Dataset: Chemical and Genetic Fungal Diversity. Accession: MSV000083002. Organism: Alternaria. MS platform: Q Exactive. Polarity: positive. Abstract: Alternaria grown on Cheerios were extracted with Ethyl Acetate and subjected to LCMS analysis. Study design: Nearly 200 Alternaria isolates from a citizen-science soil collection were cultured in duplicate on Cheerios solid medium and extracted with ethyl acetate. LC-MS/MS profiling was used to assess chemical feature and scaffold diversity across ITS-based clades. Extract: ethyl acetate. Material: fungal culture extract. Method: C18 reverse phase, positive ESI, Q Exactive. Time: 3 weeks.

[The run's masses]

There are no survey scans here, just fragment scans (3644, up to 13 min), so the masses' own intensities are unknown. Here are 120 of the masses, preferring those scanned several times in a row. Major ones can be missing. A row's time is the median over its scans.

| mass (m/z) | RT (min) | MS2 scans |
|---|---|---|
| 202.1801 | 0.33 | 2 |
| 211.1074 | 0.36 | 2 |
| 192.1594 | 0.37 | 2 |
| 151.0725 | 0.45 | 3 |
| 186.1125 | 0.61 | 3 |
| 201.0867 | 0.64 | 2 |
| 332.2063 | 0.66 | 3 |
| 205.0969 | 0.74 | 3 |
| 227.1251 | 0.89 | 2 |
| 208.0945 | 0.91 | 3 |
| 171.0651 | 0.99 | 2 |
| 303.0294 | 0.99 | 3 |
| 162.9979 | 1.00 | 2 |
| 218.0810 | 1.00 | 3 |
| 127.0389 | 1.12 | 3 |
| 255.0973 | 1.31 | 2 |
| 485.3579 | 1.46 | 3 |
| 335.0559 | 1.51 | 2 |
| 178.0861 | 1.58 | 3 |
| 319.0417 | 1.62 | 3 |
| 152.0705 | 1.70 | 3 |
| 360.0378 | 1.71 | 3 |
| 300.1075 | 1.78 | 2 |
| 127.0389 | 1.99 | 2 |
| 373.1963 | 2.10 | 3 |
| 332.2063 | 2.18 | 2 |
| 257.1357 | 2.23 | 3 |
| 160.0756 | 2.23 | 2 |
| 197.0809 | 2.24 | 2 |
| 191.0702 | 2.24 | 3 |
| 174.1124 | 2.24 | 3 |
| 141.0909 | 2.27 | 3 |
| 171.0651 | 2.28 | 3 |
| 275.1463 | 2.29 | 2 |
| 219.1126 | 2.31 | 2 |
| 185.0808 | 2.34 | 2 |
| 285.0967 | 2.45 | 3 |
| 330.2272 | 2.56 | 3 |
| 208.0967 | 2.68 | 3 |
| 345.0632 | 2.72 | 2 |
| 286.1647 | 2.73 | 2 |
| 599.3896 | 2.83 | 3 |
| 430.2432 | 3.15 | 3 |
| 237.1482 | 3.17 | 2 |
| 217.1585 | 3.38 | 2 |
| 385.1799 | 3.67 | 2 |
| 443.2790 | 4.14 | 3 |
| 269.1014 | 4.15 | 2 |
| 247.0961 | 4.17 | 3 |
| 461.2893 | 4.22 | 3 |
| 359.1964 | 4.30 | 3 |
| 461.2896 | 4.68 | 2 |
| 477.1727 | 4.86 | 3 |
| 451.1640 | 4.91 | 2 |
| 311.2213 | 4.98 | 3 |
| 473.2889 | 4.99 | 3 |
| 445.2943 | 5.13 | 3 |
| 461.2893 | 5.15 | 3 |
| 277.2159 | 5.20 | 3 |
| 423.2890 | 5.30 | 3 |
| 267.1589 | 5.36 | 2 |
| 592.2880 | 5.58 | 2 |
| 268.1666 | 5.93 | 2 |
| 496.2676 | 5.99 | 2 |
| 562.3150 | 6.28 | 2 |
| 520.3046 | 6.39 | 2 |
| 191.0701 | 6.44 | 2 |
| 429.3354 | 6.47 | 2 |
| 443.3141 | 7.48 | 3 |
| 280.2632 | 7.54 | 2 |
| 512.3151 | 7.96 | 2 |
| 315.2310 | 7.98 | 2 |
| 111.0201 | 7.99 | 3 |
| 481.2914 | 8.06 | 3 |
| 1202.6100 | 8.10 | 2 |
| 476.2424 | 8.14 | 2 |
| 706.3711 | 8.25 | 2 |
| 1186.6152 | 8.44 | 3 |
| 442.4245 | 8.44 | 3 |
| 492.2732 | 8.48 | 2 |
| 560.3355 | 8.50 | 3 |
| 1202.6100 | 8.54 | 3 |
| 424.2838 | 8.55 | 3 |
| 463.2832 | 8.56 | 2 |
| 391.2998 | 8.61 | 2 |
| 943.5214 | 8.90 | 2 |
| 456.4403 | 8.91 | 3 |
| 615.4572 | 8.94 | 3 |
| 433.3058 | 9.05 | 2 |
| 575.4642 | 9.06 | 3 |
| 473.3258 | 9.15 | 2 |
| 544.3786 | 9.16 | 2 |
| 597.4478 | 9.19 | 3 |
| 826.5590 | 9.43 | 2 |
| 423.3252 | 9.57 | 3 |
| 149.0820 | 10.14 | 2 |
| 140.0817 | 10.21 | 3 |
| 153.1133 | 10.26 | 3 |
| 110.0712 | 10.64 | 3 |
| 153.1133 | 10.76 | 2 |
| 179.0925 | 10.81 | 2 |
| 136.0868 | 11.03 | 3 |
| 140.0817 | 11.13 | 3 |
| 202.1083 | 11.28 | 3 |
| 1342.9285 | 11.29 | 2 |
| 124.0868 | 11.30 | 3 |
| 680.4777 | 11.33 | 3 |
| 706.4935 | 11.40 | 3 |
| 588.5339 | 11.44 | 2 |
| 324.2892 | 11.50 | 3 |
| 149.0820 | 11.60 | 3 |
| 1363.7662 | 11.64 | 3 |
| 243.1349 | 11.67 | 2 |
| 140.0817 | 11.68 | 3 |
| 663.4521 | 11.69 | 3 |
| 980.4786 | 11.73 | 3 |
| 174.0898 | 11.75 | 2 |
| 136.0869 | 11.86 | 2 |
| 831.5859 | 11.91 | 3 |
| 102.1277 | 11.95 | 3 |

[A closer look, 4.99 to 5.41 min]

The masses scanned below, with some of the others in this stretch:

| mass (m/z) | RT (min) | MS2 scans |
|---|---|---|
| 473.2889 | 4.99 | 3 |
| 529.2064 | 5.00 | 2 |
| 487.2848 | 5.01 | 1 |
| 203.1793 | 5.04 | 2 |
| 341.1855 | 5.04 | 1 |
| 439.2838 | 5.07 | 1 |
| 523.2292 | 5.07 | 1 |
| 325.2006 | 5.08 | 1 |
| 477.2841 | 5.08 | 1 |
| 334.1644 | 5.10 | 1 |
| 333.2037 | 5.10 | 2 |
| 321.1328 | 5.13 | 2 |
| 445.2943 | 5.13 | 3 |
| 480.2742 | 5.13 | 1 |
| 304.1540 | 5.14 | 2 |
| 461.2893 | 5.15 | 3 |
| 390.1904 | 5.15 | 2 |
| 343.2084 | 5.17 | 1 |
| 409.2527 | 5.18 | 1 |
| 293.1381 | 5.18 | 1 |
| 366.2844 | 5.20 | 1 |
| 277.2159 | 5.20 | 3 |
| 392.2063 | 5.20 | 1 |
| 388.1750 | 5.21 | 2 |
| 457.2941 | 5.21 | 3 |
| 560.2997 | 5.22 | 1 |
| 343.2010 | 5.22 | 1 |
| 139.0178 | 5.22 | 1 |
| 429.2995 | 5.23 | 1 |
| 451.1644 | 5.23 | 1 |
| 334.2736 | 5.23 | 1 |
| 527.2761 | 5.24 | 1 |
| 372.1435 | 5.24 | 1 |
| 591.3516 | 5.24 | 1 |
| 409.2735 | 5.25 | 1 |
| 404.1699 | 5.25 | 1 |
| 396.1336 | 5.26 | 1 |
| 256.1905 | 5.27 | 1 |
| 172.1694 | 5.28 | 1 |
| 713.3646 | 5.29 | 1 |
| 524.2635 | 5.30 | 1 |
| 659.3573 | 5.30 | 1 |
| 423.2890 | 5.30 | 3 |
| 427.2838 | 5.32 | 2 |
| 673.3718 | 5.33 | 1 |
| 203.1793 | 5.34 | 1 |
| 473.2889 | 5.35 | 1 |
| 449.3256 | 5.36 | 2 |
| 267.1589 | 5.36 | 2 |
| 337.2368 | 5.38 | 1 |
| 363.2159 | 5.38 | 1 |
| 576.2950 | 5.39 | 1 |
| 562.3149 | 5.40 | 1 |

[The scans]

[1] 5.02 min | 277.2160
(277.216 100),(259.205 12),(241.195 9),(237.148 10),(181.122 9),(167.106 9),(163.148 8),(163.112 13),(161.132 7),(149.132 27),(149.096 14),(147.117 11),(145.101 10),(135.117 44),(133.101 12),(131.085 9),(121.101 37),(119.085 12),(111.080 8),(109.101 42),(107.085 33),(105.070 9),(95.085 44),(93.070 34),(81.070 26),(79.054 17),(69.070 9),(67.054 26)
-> Composition C18H29O2+; not identified further. Confidence 1.00. Class: Fatty Acyls.
Peak formulas, by exact mass:
277.216: C18H29O2+ (precursor)
259.205: C18H27O+ (loss of H2O)
241.195: C18H25+ (loss of 2 H2O)
181.122: C11H17O2+ (loss of C7H12)
167.106: C10H15O2+
163.148: C12H19+
163.112: C11H15O+
161.132: C12H17+
149.132: C11H17+
149.096: C10H13O+
147.117: C11H15+
145.101: C11H13+
135.117: C10H15+
133.101: C10H13+
131.085: C10H11+
119.085: C9H11+
111.080: C7H11O+
109.101: C8H13+
107.085: C8H11+
105.070: C8H9+
95.085: C7H11+
93.070: C7H9+
81.070: C6H9+
79.054: C6H7+
69.070: C5H9+
67.054: C5H7+

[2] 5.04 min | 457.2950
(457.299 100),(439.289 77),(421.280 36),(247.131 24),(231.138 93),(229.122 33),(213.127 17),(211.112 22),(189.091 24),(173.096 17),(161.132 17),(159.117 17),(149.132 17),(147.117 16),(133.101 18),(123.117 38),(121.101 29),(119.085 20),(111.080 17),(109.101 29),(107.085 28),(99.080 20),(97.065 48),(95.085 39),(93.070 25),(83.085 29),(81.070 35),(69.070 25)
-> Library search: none. Formula: undetermined. Fragments with one fitting formula: 161.132 C12H17+, 159.117 C12H15+, 149.132 C11H17+, 147.117 C11H15+, 133.101 C10H13+, 123.117 C9H15+, 119.085 C9H11+, 111.080 C7H11O+, 109.101 C8H13+, 107.085 C8H11+, 99.080 C6H11O+, 97.065 C6H9O+, 95.085 C7H11+, 93.070 C7H9+, 83.085 C6H11+, 81.070 C6H9+, 69.070 C5H9+.

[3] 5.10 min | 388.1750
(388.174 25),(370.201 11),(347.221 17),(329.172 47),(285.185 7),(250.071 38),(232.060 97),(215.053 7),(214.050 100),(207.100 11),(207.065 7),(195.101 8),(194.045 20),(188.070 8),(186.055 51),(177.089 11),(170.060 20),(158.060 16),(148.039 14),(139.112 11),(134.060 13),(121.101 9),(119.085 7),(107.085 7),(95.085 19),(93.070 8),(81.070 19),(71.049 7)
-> Composition C21H26NO6+; not identified further. Confidence 0.98.
Peak formulas, by exact mass:
388.174: C21H26NO6+ (precursor)
285.185: C19H25O2+
250.071: C12H12NO5+
232.060: C12H10NO4+
214.050: C12H8NO3+
207.065: C11H11O4+
195.101: C11H15O3+
194.045: C9H8NO4+
188.070: C11H10NO2+
186.055: C11H8NO2+
170.060: C11H8NO+
158.060: C10H8NO+
148.039: C8H6NO2+
139.112: C9H15O+
134.060: C8H8NO+
119.085: C9H11+
107.085: C8H11+
95.085: C7H11+
93.070: C7H9+
81.070: C6H9+
71.049: C4H7O+

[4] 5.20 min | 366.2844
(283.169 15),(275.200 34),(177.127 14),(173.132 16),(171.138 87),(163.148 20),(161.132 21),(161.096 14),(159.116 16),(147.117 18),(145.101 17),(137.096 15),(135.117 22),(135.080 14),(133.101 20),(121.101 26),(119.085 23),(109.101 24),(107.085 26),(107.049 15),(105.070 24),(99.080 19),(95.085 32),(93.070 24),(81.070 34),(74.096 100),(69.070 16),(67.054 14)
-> Tentative composition C18H40NO6+. This spectrum alone may not be enough to confirm it. Confidence 0.59.
Peak formulas, by exact mass:
177.127: C12H17O+
173.132: C13H17+
171.138: C10H19O2+
163.148: C12H19+
161.132: C12H17+
161.096: C11H13O+
159.116: C12H15+
147.117: C11H15+
145.101: C11H13+
137.096: C9H13O+
135.117: C10H15+
135.080: C9H11O+
133.101: C10H13+
119.085: C9H11+
109.101: C8H13+
107.085: C8H11+
107.049: C7H7O+
105.070: C8H9+
99.080: C6H11O+
95.085: C7H11+
93.070: C7H9+
81.070: C6H9+
69.070: C5H9+
67.054: C5H7+

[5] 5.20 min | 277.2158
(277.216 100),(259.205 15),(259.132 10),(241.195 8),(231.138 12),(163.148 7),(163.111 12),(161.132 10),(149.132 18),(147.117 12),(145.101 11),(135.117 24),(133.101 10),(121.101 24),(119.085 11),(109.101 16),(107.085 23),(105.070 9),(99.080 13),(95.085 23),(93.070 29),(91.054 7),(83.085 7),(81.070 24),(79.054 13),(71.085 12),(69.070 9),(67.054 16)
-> Composition C18H29O2+; not identified further. Confidence 1.00.
Peak formulas, by exact mass:
277.216: C18H29O2+ (precursor)
259.205: C18H27O+ (loss of H2O)
241.195: C18H25+ (loss of 2 H2O)
163.148: C12H19+
163.111: C11H15O+
161.132: C12H17+
149.132: C11H17+
147.117: C11H15+
145.101: C11H13+
135.117: C10H15+
133.101: C10H13+
119.085: C9H11+
109.101: C8H13+
107.085: C8H11+
105.070: C8H9+
99.080: C6H11O+
95.085: C7H11+
93.070: C7H9+
91.054: C7H7+
83.085: C6H11+
81.070: C6H9+
79.054: C6H7+
71.085: C5H11+
69.070: C5H9+
67.054: C5H7+

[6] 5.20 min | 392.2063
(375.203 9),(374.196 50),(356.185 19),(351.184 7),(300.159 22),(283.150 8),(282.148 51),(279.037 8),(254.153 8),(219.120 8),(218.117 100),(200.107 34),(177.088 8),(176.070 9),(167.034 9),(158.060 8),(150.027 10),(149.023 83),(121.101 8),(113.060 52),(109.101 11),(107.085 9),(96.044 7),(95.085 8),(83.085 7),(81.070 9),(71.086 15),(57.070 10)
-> Likely formula C21H29NO6 ([M+H]+, ion C21H30NO6+). Confidence 0.92.
Peak formulas, by exact mass:
374.196: C21H28NO5+ (loss of H2O)
356.185: C21H26NO4+ (loss of 2 H2O)
300.159: C18H22NO3+ (loss of C3H8O3)
282.148: C18H20NO2+
254.153: C17H20NO+
218.117: C13H16NO2+
200.107: C13H14NO+
176.070: C10H10NO2+
167.034: C8H7O4+
158.060: C10H8NO+
149.023: C8H5O3+
113.060: C6H9O2+
109.101: C8H13+
107.085: C8H11+
96.044: C5H6NO+
95.085: C7H11+
83.085: C6H11+
81.070: C6H9+
71.086: C5H11+
57.070: C4H9+

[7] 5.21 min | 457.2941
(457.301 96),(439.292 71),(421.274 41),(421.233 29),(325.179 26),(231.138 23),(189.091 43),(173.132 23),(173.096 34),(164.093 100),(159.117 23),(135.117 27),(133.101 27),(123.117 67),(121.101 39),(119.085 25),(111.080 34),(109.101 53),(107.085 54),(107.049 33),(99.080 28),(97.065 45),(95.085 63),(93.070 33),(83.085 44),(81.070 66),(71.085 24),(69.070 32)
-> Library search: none. Formula: undetermined. Precursor loses 2 H2O to 421.274. Fragments with one fitting formula: 173.132 C13H17+, 164.093 C7H10N5+, 159.117 C12H15+, 135.117 C10H15+, 133.101 C10H13+, 123.117 C9H15+, 119.085 C9H11+, 111.080 C7H11O+, 109.101 C8H13+, 107.085 C8H11+, 107.049 C7H7O+, 99.080 C6H11O+, 97.065 C6H9O+, 95.085 C7H11+, 93.070 C7H9+, 83.085 C6H11+, 81.070 C6H9+, 71.085 C5H11+, 69.070 C5H9+.

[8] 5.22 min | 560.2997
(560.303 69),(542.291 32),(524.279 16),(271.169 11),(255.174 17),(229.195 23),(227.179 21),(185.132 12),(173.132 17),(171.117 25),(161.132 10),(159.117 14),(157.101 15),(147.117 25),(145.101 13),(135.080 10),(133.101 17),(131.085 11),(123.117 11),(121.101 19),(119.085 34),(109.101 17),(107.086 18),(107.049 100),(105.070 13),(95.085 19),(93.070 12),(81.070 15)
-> Tentative composition C34H42NO6+. Confidence 0.61.
Peak formulas, by exact mass:
560.303: C34H42NO6+ (precursor)
542.291: C34H40NO5+ (loss of H2O)
524.279: C34H38NO4+ (loss of 2 H2O)
271.169: C18H23O2+
255.174: C18H23O+
229.195: C17H25+
227.179: C17H23+
185.132: C14H17+
173.132: C13H17+
171.117: C13H15+
161.132: C12H17+
159.117: C12H15+
157.101: C12H13+
147.117: C11H15+
145.101: C11H13+
135.080: C9H11O+
133.101: C10H13+
131.085: C10H11+
123.117: C9H15+
119.085: C9H11+
109.101: C8H13+
107.086: C8H11+
107.049: C7H7O+
105.070: C8H9+
95.085: C7H11+
93.070: C7H9+
81.070: C6H9+

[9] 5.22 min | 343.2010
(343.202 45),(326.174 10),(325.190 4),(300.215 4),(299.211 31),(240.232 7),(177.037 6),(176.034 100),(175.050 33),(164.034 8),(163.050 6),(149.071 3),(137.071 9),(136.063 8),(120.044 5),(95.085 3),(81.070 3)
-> Likely formula C20H26N2O3 ([M+H]+, ion C20H27N2O3+). Confidence 0.82.
Peak formulas, by exact mass:
343.202: C20H27N2O3+ (precursor)
326.174: C20H24NO3+ (loss of NH3)
299.211: C19H27N2O+ (loss of CO2)
176.034: C9H6NO3+
175.050: C9H7N2O2+
164.034: C8H6NO3+
163.050: C8H7N2O2+
137.071: C7H9N2O+
120.044: C7H6NO+

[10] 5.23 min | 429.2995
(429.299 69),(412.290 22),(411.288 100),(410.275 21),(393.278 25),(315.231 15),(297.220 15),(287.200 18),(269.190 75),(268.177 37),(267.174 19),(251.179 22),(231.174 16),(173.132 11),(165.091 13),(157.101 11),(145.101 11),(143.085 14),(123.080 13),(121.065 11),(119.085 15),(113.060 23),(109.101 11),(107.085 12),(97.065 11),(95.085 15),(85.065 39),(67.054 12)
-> Composition C27H41O4+; not identified further. Confidence 1.00.
Peak formulas, by exact mass:
429.299: C27H41O4+ (precursor)
411.288: C27H39O3+ (loss of H2O)
393.278: C27H37O2+ (loss of 2 H2O)
315.231: C21H31O2+
297.220: C21H29O+
287.200: C19H27O2+
269.190: C19H25O+
267.174: C19H23O+
251.179: C19H23+
231.174: C16H23O+
173.132: C13H17+
165.091: C10H13O2+
157.101: C12H13+
145.101: C11H13+
143.085: C11H11+
123.080: C8H11O+
121.065: C8H9O+
119.085: C9H11+
113.060: C6H9O2+
109.101: C8H13+
107.085: C8H11+
97.065: C6H9O+
95.085: C7H11+
85.065: C5H9O+
67.054: C5H7+

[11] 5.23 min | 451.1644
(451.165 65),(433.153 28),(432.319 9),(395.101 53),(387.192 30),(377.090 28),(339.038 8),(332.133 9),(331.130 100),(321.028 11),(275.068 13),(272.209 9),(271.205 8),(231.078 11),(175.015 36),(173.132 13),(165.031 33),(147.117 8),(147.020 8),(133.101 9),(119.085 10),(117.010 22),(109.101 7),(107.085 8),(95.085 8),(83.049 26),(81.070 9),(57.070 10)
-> Tentative composition C19H33O8P2+. Confidence 0.61.
Peak formulas, by exact mass:
451.165: C19H33O8P2+ (precursor)
433.153: C19H31O7P2+ (loss of H2O)
395.101: C15H25O8P2+ (loss of C4H8)
377.090: C15H23O7P2+ (loss of C4H10O)
339.038: C11H17O8P2+
321.028: C11H15O7P2+
231.078: C10H16O4P+
175.015: C6H8O4P+
173.132: C13H17+
165.031: C5H10O4P+
147.117: C11H15+
147.020: C5H8O3P+
133.101: C10H13+
119.085: C9H11+
109.101: C8H13+
107.085: C8H11+
95.085: C7H11+
83.049: C5H7O+
81.070: C6H9+
57.070: C4H9+

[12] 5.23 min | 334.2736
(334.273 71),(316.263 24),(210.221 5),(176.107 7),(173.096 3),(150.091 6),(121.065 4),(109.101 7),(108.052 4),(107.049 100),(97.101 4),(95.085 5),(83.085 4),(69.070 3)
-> 4-[(E)-3-Hydroxy-8,10-dimethyl-2-(methylamino)dodec-6-enyl]phenol, C21H35NO2, [M+H]+, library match (level 2). SMILES CCC(C)CC(C)C=CCCC(O)C(Cc1ccc(O)cc1)NC Branching and double-bond position are not determined by this spectrum.
Peak formulas, by exact mass:
334.273: C21H36NO2+ (precursor)
316.263: C21H34NO+ (loss of H2O)
210.221: C14H28N+
176.107: C11H14NO+
173.096: C12H13O+
150.091: C9H12NO+
121.065: C8H9O+
109.101: C8H13+
107.049: C7H7O+
97.101: C7H13+
95.085: C7H11+
83.085: C6H11+
69.070: C5H9+

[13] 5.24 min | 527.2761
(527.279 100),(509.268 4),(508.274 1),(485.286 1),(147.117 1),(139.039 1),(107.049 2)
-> Tentative composition C29H44KO6+. This ion alone may not settle the call.

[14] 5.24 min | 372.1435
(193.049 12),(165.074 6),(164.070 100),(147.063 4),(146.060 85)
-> Composition C20H22NO6+; not identified further. Confidence 0.94.
Peak formulas, by exact mass:
193.049: C10H9O4+
164.070: C9H10NO2+
146.060: C9H8NO+

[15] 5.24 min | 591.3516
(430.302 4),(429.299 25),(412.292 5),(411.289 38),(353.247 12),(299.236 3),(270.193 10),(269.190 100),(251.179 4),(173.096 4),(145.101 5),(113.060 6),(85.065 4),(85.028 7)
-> Likely formula C33H50O9 ([M+H]+, ion C33H51O9+). Confidence 0.97.
Peak formulas, by exact mass:
429.299: C27H41O4+
411.289: C27H39O3+
353.247: C24H33O2+
269.190: C19H25O+
145.101: C11H13+
113.060: C6H9O2+
85.065: C5H9O+
85.028: C4H5O2+

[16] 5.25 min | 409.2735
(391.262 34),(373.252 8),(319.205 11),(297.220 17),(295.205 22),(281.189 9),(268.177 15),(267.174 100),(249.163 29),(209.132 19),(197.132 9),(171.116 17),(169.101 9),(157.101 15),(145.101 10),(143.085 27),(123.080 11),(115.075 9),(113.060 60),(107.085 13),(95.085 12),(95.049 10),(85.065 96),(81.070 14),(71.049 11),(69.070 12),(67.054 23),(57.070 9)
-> Tentative composition C27H37O3+. Confidence 0.55.
Peak formulas, by exact mass:
391.262: C27H35O2+ (loss of H2O)
373.252: C27H33O+ (loss of 2 H2O)
319.205: C23H27O+ (loss of C4H10O2)
297.220: C21H29O+
295.205: C21H27O+
281.189: C20H25O+
267.174: C19H23O+
249.163: C19H21+
209.132: C16H17+
197.132: C15H17+
171.116: C13H15+
169.101: C13H13+
157.101: C12H13+
145.101: C11H13+
143.085: C11H11+
123.080: C8H11O+
115.075: C6H11O2+
113.060: C6H9O2+
107.085: C8H11+
95.085: C7H11+
95.049: C6H7O+
85.065: C5H9O+
81.070: C6H9+
71.049: C4H7O+
69.070: C5H9+
67.054: C5H7+
57.070: C4H9+

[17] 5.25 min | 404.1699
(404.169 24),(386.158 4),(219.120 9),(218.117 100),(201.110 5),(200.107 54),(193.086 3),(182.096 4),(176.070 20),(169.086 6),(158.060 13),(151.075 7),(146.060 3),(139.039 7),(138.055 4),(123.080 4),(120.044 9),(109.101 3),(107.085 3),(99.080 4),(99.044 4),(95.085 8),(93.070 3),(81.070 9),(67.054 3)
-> Composition C21H26NO7+; not identified further. Confidence 0.99.
Peak formulas, by exact mass:
404.169: C21H26NO7+ (precursor)
218.117: C13H16NO2+
200.107: C13H14NO+
176.070: C10H10NO2+
169.086: C9H13O3+
158.060: C10H8NO+
151.075: C9H11O2+
139.039: C7H7O3+
120.044: C7H6NO+
99.080: C6H11O+
99.044: C5H7O2+
95.085: C7H11+
81.070: C6H9+

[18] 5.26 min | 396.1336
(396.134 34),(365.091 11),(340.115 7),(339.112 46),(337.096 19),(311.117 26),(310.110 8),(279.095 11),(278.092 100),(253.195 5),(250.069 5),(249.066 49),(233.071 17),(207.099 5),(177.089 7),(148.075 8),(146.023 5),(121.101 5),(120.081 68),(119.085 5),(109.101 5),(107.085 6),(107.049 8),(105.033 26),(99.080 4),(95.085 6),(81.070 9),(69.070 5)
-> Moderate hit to 6'-methyl-3-phenylspiro[oxirane-2,7'-quinazolino[3,2-a][1,4]benzodiazepine]-5',13'-dione, c1(=O)c2ccccc2nc2n1-c1ccccc1C(=O)N(C)C21OC1c1ccccc1; C24H17N3O3 as [M+H]+. The formula is firmer than the structure.
Peak formulas, by exact mass:
396.134: C24H18N3O3+ (precursor)
365.091: C23H13N2O3+ (loss of CH5N)
339.112: C22H15N2O2+ (loss of C2H3NO)
337.096: C22H13N2O2+ (loss of C2H5NO)
311.117: C21H15N2O+ (loss of C3H3NO2)
278.092: C16H12N3O2+
249.066: C15H9N2O2+
233.071: C15H9N2O+
148.075: C9H10NO+
120.081: C8H10N+
107.049: C7H7O+
105.033: C7H5O+

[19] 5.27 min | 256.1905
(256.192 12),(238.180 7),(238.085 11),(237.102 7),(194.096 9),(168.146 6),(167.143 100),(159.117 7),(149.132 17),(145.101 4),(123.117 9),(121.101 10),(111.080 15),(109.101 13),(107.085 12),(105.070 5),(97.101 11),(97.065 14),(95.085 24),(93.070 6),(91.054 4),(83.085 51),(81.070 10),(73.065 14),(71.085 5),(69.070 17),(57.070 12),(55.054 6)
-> Composition C14H26NO3+; not identified further. Confidence 1.00.
Peak formulas, by exact mass:
256.192: C14H26NO3+ (precursor)
238.180: C14H24NO2+ (loss of H2O)
167.143: C11H19O+ (loss of C3H7NO2)
159.117: C12H15+
149.132: C11H17+
145.101: C11H13+
123.117: C9H15+
111.080: C7H11O+
109.101: C8H13+
107.085: C8H11+
105.070: C8H9+
97.101: C7H13+
97.065: C6H9O+
95.085: C7H11+
93.070: C7H9+
91.054: C7H7+
83.085: C6H11+
81.070: C6H9+
73.065: C4H9O+
71.085: C5H11+
69.070: C5H9+
57.070: C4H9+
55.054: C4H7+

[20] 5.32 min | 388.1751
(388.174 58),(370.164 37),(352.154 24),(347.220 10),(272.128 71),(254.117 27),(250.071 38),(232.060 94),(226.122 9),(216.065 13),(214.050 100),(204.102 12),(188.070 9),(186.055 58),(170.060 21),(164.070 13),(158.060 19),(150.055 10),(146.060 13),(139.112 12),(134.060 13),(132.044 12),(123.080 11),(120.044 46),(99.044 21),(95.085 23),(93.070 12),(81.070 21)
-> Composition C21H26NO6+; not identified further. Confidence 0.98.
Peak formulas, by exact mass:
388.174: C21H26NO6+ (precursor)
370.164: C21H24NO5+ (loss of H2O)
352.154: C21H22NO4+ (loss of 2 H2O)
272.128: C16H18NO3+
254.117: C16H16NO2+
250.071: C12H12NO5+
232.060: C12H10NO4+
226.122: C15H16NO+
216.065: C12H10NO3+
214.050: C12H8NO3+
204.102: C12H14NO2+
188.070: C11H10NO2+
186.055: C11H8NO2+
170.060: C11H8NO+
164.070: C9H10NO2+
158.060: C10H8NO+
150.055: C8H8NO2+
146.060: C9H8NO+
139.112: C9H15O+
134.060: C8H8NO+
132.044: C8H6NO+
123.080: C8H11O+
120.044: C7H6NO+
99.044: C5H7O2+
95.085: C7H11+
93.070: C7H9+
81.070: C6H9+

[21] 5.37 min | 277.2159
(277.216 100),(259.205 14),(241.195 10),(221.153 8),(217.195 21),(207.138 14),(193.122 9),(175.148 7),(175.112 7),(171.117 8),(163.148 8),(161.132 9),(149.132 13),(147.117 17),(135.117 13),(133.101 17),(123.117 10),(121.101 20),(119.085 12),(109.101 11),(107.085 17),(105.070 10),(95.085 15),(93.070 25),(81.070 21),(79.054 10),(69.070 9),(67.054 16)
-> Composition C18H29O2+; not identified further. Confidence 1.00. Class: Fatty Acyls.
Peak formulas, by exact mass:
277.216: C18H29O2+ (precursor)
259.205: C18H27O+ (loss of H2O)
241.195: C18H25+ (loss of 2 H2O)
221.153: C14H21O2+ (loss of C4H8)
217.195: C16H25+ (loss of C2H4O2)
207.138: C13H19O2+ (loss of C5H10)
193.122: C12H17O2+ (loss of C6H12)
175.148: C13H19+
175.112: C12H15O+
163.148: C12H19+
161.132: C12H17+
149.132: C11H17+
147.117: C11H15+
135.117: C10H15+
133.101: C10H13+
123.117: C9H15+
119.085: C9H11+
109.101: C8H13+
107.085: C8H11+
105.070: C8H9+
95.085: C7H11+
93.070: C7H9+
81.070: C6H9+
79.054: C6H7+
69.070: C5H9+
67.054: C5H7+

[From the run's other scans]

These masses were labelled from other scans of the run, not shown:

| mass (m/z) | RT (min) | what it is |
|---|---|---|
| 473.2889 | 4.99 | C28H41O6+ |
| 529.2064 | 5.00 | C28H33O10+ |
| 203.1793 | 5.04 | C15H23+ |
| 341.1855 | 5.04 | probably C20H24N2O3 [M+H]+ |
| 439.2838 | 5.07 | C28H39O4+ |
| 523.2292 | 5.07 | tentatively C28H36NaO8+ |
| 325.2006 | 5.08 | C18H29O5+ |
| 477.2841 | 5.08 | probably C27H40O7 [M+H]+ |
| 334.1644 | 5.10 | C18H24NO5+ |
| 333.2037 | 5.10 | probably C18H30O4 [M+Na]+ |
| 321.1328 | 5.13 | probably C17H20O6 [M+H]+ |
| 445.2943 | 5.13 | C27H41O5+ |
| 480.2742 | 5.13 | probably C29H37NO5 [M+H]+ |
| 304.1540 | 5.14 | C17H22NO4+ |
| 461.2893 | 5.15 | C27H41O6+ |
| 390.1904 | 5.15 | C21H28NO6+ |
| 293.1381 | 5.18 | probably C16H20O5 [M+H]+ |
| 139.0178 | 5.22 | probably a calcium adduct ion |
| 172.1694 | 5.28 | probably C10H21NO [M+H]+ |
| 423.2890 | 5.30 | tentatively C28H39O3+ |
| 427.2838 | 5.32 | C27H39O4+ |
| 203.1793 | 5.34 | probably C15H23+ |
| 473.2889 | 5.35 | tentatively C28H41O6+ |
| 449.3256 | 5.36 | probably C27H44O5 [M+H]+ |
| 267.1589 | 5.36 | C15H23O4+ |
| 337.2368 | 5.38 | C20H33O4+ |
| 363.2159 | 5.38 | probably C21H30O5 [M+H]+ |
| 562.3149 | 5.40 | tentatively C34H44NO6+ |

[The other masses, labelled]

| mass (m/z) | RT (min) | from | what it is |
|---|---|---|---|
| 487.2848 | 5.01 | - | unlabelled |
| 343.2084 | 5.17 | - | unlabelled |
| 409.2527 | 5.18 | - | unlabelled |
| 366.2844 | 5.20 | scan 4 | tentatively C18H40NO6+ |
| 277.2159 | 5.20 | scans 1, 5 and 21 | C18H29O2+ |
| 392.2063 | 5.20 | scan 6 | probably C21H29NO6 [M+H]+ |
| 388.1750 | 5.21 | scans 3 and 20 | C21H26NO6+ |
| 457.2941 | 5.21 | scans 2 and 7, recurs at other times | unlabelled (perhaps background, or a peak's tail) |
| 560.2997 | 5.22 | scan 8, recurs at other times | tentatively C34H42NO6+ (perhaps background, or a peak's tail) |
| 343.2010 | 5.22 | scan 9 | probably C20H26N2O3 [M+H]+ |
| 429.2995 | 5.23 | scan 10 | C27H41O4+ |
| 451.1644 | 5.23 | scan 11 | tentatively C19H33O8P2+ |
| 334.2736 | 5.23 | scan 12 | putatively 4-[(E)-3-Hydroxy-8,10-dimethyl-2-(methylamino)dodec-6-enyl]phenol or an isomer, C21H35NO2 [M+H]+ |
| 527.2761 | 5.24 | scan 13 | tentatively C29H44KO6+ |
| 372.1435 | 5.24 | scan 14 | C20H22NO6+ |
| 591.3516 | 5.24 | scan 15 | probably C33H50O9 [M+H]+ |
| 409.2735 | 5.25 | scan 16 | tentatively C27H37O3+ |
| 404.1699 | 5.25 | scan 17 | C21H26NO7+ |
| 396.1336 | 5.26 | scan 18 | tentatively 6'-methyl-3-phenylspiro[oxirane-2,7'-quinazolino[3,2-a][1,4]benzodiazepine]-5',13'-dione or an isomer, C24H17N3O3 [M+H]+ |
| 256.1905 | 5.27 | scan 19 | C14H26NO3+ |
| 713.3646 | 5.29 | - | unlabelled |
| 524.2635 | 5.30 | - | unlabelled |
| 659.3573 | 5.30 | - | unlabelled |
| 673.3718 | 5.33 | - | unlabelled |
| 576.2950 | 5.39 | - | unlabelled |